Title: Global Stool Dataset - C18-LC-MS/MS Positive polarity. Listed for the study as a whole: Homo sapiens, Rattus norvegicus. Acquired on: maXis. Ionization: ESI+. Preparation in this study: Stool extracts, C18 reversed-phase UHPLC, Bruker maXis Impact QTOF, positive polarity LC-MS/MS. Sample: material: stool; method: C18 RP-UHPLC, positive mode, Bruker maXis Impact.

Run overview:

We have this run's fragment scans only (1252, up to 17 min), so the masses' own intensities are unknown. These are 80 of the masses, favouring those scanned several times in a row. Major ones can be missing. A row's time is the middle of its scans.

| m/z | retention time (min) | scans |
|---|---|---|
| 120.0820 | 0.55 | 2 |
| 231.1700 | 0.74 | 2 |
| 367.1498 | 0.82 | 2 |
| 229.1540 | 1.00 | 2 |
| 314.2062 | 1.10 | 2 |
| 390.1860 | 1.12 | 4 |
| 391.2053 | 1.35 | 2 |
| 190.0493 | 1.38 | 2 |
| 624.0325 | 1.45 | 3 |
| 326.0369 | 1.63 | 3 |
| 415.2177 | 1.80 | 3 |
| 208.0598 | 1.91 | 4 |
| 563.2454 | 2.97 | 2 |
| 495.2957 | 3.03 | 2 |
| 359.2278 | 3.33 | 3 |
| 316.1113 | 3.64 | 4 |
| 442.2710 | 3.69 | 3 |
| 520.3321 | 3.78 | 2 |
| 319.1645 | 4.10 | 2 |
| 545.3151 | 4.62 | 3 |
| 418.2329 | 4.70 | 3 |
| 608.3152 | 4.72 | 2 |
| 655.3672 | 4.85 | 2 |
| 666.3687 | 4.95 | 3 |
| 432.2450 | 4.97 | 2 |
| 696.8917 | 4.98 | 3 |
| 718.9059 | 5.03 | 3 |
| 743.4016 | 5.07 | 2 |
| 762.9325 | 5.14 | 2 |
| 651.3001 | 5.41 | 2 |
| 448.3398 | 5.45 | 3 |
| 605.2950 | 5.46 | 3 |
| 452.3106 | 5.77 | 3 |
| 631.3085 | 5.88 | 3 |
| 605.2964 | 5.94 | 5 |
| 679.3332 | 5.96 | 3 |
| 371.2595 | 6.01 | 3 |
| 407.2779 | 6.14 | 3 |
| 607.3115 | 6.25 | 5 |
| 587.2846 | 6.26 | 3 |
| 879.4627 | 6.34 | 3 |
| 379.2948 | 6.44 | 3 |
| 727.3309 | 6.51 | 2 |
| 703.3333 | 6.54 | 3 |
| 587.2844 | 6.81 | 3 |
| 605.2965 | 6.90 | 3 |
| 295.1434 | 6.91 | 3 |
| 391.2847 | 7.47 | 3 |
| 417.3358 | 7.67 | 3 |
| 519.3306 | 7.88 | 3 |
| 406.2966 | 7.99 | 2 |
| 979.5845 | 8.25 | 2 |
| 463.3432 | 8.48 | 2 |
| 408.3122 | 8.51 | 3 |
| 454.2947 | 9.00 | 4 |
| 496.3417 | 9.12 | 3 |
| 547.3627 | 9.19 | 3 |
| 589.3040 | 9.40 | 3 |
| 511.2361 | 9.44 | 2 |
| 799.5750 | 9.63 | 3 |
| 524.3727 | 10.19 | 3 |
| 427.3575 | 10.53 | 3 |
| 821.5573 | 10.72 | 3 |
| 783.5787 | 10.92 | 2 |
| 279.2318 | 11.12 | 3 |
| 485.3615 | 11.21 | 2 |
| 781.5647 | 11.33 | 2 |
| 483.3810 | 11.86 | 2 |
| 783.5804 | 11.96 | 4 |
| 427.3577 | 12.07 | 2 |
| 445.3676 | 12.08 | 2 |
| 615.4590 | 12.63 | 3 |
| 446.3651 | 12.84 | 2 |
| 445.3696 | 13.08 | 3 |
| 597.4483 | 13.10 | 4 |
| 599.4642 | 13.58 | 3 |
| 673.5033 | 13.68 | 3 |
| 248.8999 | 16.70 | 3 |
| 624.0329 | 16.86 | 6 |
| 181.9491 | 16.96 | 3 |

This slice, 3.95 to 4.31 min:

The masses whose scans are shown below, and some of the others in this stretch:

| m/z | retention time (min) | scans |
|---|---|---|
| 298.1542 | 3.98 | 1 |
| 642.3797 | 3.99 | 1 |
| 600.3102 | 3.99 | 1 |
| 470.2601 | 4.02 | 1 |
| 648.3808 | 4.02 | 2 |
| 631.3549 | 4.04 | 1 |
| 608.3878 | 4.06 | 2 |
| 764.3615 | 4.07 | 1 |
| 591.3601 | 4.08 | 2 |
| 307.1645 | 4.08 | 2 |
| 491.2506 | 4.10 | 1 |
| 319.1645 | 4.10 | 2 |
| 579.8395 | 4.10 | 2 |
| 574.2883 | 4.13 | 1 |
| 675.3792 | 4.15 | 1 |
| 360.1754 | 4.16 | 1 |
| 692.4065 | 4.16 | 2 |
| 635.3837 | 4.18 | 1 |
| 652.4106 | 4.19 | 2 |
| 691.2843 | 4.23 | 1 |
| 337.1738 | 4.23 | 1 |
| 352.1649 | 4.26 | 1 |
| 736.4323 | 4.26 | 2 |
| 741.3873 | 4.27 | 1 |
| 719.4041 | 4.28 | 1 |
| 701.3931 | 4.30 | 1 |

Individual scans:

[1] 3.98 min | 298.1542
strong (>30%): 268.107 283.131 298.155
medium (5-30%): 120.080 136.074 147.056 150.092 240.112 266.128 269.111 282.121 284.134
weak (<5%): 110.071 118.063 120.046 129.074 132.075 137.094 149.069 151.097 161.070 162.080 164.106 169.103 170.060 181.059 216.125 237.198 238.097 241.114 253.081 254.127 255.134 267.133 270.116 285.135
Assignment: Tentatively COc1ccc2nc(Cc3ncc(C)c(OC)c3C)[nH]c2c1 (C17H19N3O2, [M+H]+). Estimated probability 0.51.
Peak assignments:
120.080 C8H10N+
136.074 C8H10NO+
147.056 C8H7N2O+
149.069 C8H9N2O+
150.092 C9H12NO+
240.112 C14H14N3O+
266.128 C16H16N3O+
268.107 C15H14N3O2+
282.121 C16H16N3O2+
298.155 C17H20N3O2+ precursor
Candidates for C17H19N3O2 [M+H]+, with the chance of each:
51% COc1ccc2nc(Cc3ncc(C)c(OC)c3C)[nH]c2c1
16% C=C1C(C)=C(OC)C(C)=CN1c1nc2ccc(OC)cc2[nH]1
4% COc1ccc2c(c1)=NC(C)(c1ncc(C)c(OC)c1C)N=2
29% other

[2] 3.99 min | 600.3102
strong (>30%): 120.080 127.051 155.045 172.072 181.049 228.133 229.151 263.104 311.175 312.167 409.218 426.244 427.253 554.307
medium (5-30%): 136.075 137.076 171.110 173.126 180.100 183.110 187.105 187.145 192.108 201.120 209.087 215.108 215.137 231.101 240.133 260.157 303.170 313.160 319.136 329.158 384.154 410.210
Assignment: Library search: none. Formula: undetermined.

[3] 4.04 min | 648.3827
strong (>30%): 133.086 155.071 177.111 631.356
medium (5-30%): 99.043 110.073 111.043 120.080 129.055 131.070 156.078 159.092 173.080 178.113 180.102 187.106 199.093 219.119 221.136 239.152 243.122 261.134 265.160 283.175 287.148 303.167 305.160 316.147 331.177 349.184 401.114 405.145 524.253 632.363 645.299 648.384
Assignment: C28H58NO15+; most likely C28H54O15 as [M+NH4]+. No structure assigned. Estimated probability 0.72.
Peak assignments:
99.043 C5H7O2+
111.043 C6H7O2+
129.055 C6H9O3+
131.070 C6H11O3+
133.086 C6H13O3+
155.071 C8H11O3+
173.080 C8H13O4+
177.111 C8H17O4+
180.102 C10H14NO2+
221.136 C10H21O5+
243.122 C12H19O5+
261.134 C12H21O6+
265.160 C19H21O+
283.175 C12H27O7+
287.148 C14H23O6+
305.160 C14H25O7+
331.177 C16H27O7+
349.184 C16H29O8+
524.253 C19H42NO15+
631.356 C28H55O15+
648.384 C28H58NO15+ precursor

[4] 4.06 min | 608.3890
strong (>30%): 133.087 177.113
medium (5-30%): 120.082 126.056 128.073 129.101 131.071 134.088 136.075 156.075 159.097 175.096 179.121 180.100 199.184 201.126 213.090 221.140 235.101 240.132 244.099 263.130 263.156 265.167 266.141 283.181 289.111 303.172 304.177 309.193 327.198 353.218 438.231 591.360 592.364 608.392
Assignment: HO-PEG13-OH, OCCOCCOCCOCCOCCOCCOCCOCCOCCOCCOCCOCCOCCO; C26H54O14, [M+NH4]+. No standard was run. Estimated probability 1.00. Likely class: Organooxygen compounds.
Peak assignments:
131.071 C6H11O3+
133.087 C6H13O3+ (*CCOCCOCCO)
175.096 C8H15O4+
177.113 C8H17O4+ (*CCOCCOCCOCCO)
180.100 C10H14NO2+
201.126 C14H17O+
213.090 C14H13O2+
244.099 C14H14NO3+
289.111 C9H21O10+
303.172 C22H23O+
304.177 C14H26NO6+
591.360 C26H55O14+
Candidates for C26H54O14 [M+NH4]+, with the chance of each:
100% HO-PEG13-OH, OCCOCCOCCOCCOCCOCCOCCOCCOCCOCCOCCOCCOCCO
0% other

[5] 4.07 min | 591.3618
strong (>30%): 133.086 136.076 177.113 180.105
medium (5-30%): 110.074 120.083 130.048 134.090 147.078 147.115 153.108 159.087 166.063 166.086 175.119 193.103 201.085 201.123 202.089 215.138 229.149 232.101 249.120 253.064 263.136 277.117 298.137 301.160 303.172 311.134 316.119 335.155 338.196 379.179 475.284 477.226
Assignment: Elutes with scan 4, and together they fit one molecule, C26H54O14, as [M+NH4]+ there and [M+H]+ here. That would make the ion C26H55O14+.

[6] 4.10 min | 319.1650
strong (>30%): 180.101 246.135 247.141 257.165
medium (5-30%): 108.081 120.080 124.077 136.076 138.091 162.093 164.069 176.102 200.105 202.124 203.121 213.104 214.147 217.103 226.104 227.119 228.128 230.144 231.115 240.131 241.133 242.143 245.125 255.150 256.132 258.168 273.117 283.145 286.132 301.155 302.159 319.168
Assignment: Best ion formula, uncertain: C17H23N2O4+. Estimated probability 0.71.
Peak assignments:
108.081 C7H10N+
120.080 C8H10N+
124.077 C7H10NO+
136.076 C8H10NO+
138.091 C8H12NO+
162.093 C10H12NO+
164.069 C9H10NO2+
180.101 C10H14NO2+
202.124 C13H16NO+
213.104 C13H13N2O+
227.119 C14H15N2O+
231.115 C13H15N2O2+
241.133 C15H17N2O+
255.150 C16H19N2O+
256.132 C16H18NO2+
257.165 C16H21N2O+
283.145 C17H19N2O2+
301.155 C17H21N2O3+
319.168 C17H23N2O4+ precursor

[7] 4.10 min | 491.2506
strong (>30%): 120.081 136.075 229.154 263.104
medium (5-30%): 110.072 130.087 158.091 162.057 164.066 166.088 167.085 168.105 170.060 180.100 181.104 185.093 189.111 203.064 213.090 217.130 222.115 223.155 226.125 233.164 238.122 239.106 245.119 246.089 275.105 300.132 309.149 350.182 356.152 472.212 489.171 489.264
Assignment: Best ion formula, uncertain: C24H35N4O7+. The call may need more than this one scan. Estimated probability 0.54.
Peak assignments:
110.072 C5H8N3+
120.081 C8H10N+
130.087 C6H12NO2+
136.075 C8H10NO+
158.091 C6H12N3O2+
164.066 C4H10N3O4+
166.088 C9H12NO2+
167.085 C13H11+
170.060 C11H8NO+
185.093 C8H13N2O3+
213.090 C14H13O2+
217.130 C8H17N4O3+
226.125 C15H16NO+
229.154 C11H21N2O3+
233.164 C14H21N2O+
238.122 C16H16NO+
239.106 C16H15O2+
245.119 C15H17O3+
275.105 C14H15N2O4+
300.132 C16H18N3O3+
309.149 C20H21O3+
Candidates for C24H34N4O7 [M+H]+, with the chance of each:
7% CCC(C)C(NC(=O)C1CCCN1C(=O)C(Cc1ccccc1)NC(=O)C(N)CC(=O)O)C(=O)O (in silico)
3% CC(C)CC(NC(=O)C1CCCN1C(=O)C(Cc1ccccc1)NC(=O)C(N)CC(=O)O)C(=O)O (in silico)
90% other

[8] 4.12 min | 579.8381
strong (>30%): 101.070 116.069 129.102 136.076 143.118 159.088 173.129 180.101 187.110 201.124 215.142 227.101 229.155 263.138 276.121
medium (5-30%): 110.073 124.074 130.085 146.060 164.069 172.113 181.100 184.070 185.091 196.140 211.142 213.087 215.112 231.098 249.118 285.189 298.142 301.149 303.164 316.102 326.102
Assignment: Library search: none. Formula: undetermined. Small ions: 116.069 C5H10NO2+, 101.070 C4H9N2O+.

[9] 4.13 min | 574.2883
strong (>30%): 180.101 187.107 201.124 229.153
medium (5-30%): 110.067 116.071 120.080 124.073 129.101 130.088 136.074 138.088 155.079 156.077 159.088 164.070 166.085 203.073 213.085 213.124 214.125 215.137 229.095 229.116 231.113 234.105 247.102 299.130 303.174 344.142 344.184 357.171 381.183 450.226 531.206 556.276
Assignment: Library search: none. Formula: undetermined. Mass differences fit H2O to 556.276. Small ions: 130.088 C6H12NO2+, 116.071 C5H10NO2+.

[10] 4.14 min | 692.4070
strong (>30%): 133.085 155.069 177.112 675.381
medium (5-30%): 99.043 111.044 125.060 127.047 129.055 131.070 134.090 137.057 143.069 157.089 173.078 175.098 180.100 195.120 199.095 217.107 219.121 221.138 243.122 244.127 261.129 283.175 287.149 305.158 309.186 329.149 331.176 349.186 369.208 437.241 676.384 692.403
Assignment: Best ion formula, uncertain: C30H62NO16+. Estimated probability 0.52.
Peak assignments:
99.043 C5H7O2+
111.044 C6H7O2+
125.060 C7H9O2+
129.055 C6H9O3+
131.070 C6H11O3+
133.085 C6H13O3+
143.069 C7H11O3+
155.069 C8H11O3+
175.098 C8H15O4+
177.112 C8H17O4+
180.100 C10H14NO2+
195.120 C8H19O5+
199.095 C10H15O4+
217.107 C10H17O5+
219.121 C10H19O5+
221.138 C10H21O5+
243.122 C12H19O5+
261.129 C19H17O+
283.175 C12H27O7+
287.149 C14H23O6+
305.158 C14H25O7+
309.186 C21H25O2+
329.149 C23H21O2+
331.176 C16H27O7+
349.186 C16H29O8+
675.381 C30H59O16+
692.403 C30H62NO16+ precursor

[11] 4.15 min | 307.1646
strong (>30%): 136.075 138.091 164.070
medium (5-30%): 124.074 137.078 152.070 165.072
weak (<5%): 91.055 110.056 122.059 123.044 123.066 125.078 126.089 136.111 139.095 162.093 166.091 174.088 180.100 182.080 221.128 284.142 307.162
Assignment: Best ion formula, uncertain: C16H23N2O4+. This scan alone may not settle the call. Estimated probability 0.68.
Peak assignments:
123.044 C7H7O2+
124.074 C7H10NO+
126.089 C7H12NO+
136.075 C8H10NO+
138.091 C8H12NO+
152.070 C8H10NO2+
164.070 C9H10NO2+
307.162 C16H23N2O4+ precursor

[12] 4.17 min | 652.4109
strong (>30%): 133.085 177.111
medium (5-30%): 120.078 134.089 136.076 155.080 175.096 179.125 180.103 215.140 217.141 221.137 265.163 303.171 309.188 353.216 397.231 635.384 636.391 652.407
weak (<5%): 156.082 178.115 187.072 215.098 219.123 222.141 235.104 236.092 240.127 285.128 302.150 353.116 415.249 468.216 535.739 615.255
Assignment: Tentatively HO-PEG14-OH, OCCOCCOCCOCCOCCOCCOCCOCCOCCOCCOCCOCCOCCOCCO (C28H58O15, [M+NH4]+). Estimated probability 0.50. Likely class: Organooxygen compounds.
Peak assignments:
133.085 C6H13O3+
156.082 C11H10N+
175.096 C8H15O4+
177.111 C8H17O4+
180.103 C10H14NO2+
217.141 C11H21O4+
219.123 C10H19O5+
221.137 C10H21O5+
236.092 C12H14NO4+
265.163 C12H25O6+
285.128 C21H17O+
303.171 C22H23O+
309.188 C14H29O7+
353.216 C16H33O8+
415.249 C18H39O10+
635.384 C28H59O15+
652.407 C28H62NO15+ precursor
Candidates for C28H58O15 [M+NH4]+, with the chance of each:
50% HO-PEG14-OH, OCCOCCOCCOCCOCCOCCOCCOCCOCCOCCOCCOCCOCCOCCO
50% other

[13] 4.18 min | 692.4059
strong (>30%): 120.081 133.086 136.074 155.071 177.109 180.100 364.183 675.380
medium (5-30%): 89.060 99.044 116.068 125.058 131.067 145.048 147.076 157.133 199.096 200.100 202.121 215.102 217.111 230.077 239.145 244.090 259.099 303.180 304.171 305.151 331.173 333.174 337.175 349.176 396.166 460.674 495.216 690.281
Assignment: Best ion formula, uncertain: C30H62NO16+. This ion alone may not settle the call. Estimated probability 0.62.
Peak assignments:
89.060 C4H9O2+
99.044 C5H7O2+
125.058 C7H9O2+
133.086 C6H13O3+
145.048 C6H9O4+
155.071 C8H11O3+
180.100 C10H14NO2+
199.096 C10H15O4+
202.121 C13H16NO+
239.145 C17H19O+
303.180 C15H27O6+
304.171 C21H22NO+
305.151 C21H21O2+
331.173 C16H27O7+
349.176 C23H25O3+
675.380 C30H59O16+

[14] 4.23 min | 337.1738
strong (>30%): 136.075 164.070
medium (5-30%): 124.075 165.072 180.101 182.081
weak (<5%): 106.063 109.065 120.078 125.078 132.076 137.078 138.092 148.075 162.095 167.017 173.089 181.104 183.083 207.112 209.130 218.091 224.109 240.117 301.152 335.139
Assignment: Best ion formula, uncertain: C17H25N2O5+. This ion alone may not settle the call. Estimated probability 0.61.
Peak assignments:
124.075 C7H10NO+
136.075 C8H10NO+
164.070 C9H10NO2+
180.101 C10H14NO2+
182.081 C9H12NO3+

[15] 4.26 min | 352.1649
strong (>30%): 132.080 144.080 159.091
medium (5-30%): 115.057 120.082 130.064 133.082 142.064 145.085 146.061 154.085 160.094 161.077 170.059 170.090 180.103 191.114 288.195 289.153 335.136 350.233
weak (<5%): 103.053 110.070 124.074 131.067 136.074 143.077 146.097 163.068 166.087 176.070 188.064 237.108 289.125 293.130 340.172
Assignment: C20H21N3O3, [M+H]+: Trp-Phe or an isomer (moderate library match). c12ccccc1[nH]cc2CC(N)C(=O)NC(Cc1ccccc1)C(=O)O.
Peak assignments:
120.082 C8H10N+
130.064 C9H8N+
132.080 C9H10N+
142.064 C10H8N+
144.080 C10H10N+
146.061 C9H8NO+
159.091 C10H11N2+
170.059 C11H8NO+

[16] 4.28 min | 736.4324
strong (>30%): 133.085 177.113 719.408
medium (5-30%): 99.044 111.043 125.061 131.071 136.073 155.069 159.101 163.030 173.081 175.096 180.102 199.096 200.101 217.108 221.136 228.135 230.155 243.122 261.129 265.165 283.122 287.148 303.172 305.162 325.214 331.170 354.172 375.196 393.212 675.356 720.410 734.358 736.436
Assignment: C32H66NO17+; most likely C32H62O17 as [M+NH4]+. No structure assigned. Estimated probability 0.86.
Peak assignments:
99.044 C5H7O2+
111.043 C6H7O2+
125.061 C7H9O2+
131.071 C6H11O3+
133.085 C6H13O3+
155.069 C8H11O3+
159.101 C8H15O3+
173.081 C8H13O4+
175.096 C8H15O4+
177.113 C8H17O4+
180.102 C10H14NO2+
199.096 C10H15O4+
217.108 C10H17O5+
221.136 C10H21O5+
230.155 C15H20NO+
243.122 C12H19O5+
261.129 C19H17O+
265.165 C12H25O6+
287.148 C14H23O6+
303.172 C22H23O+
325.214 C22H29O2+
331.170 C23H23O2+
375.196 C25H27O3+
393.212 C18H33O9+
719.408 C32H63O17+
736.436 C32H66NO17+ precursor

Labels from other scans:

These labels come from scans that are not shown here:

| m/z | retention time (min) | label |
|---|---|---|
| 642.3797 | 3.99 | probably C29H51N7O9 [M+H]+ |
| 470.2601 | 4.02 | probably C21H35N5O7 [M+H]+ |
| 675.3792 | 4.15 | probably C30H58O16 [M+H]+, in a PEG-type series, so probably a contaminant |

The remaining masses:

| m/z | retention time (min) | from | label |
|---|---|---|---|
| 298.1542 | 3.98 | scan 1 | tentatively COc1ccc2nc(Cc3ncc(C)c(OC)c3C)[nH]c2c1, C17H19N3O2 [M+H]+ |
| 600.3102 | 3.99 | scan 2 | not assigned |
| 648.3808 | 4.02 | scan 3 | probably C28H54O15 [M+NH4]+, in a PEG-type series, so probably a contaminant |
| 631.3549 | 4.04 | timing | probably [M+H]+ of the molecule that gives 648.3808 (C28H54O15), in a PEG-type series, so probably a contaminant |
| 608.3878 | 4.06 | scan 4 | HO-PEG13-OH, C26H54O14 [M+NH4]+, usually a lab contaminant |
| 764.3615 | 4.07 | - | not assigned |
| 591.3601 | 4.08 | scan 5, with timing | probably [M+H]+ of the molecule that gives 608.3878 (HO-PEG13-OH), usually a lab contaminant |
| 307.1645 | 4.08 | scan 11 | tentatively C16H23N2O4+ |
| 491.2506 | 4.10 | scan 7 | tentatively C24H35N4O7+ |
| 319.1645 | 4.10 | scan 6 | tentatively C17H23N2O4+ |
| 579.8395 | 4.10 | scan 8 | not assigned |
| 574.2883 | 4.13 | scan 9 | not assigned |
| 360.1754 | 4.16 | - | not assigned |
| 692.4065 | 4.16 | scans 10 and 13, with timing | probably [M+NH4]+ of the molecule that gives 675.3792 (C30H58O16), in a PEG-type series, so probably a contaminant |
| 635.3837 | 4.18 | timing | probably [M+H]+ of the molecule that gives 652.4106 (tentatively HO-PEG14-OH), usually a lab contaminant |
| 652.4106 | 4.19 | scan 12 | tentatively HO-PEG14-OH, C28H58O15 [M+NH4]+, usually a lab contaminant |
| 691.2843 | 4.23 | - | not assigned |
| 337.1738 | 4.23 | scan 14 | tentatively C17H25N2O5+ |
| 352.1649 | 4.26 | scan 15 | tentatively Trp-Phe or an isomer, C20H21N3O3 [M+H]+ |
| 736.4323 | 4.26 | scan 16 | probably C32H62O17 [M+NH4]+, in a PEG-type series, so probably a contaminant |
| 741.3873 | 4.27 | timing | probably [M+Na]+ of the molecule that gives 736.4323 (C32H62O17), in a PEG-type series, so probably a contaminant |
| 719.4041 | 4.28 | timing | probably [M+H]+ of the molecule that gives 736.4323 (C32H62O17), in a PEG-type series, so probably a contaminant |
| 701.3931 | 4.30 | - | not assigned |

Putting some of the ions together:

- At 4.02 min, 2 masses probably come from one molecule, C28H54O15, in a PEG-type series, so probably a contaminant: 648.3808 [M+NH4]+ and 631.3549 [M+H]+.
- At 4.06 min, 2 masses probably come from one molecule, HO-PEG13-OH (C26H54O14), usually a lab contaminant: 608.3878 [M+NH4]+ and 591.3601 [M+H]+.
- At 4.15 min, 2 masses probably come from one molecule, C30H58O16, in a PEG-type series, so probably a contaminant: 675.3792 [M+H]+ and 692.4065 [M+NH4]+.
- At 4.19 min, 2 masses probably come from one molecule, tentatively HO-PEG14-OH (C28H58O15), usually a lab contaminant: 652.4106 [M+NH4]+ and 635.3837 [M+H]+.
- At 4.26 min, 3 masses probably come from one molecule, C32H62O17, in a PEG-type series, so probably a contaminant: 736.4323 [M+NH4]+, 719.4041 [M+H]+ and 741.3873 [M+Na]+.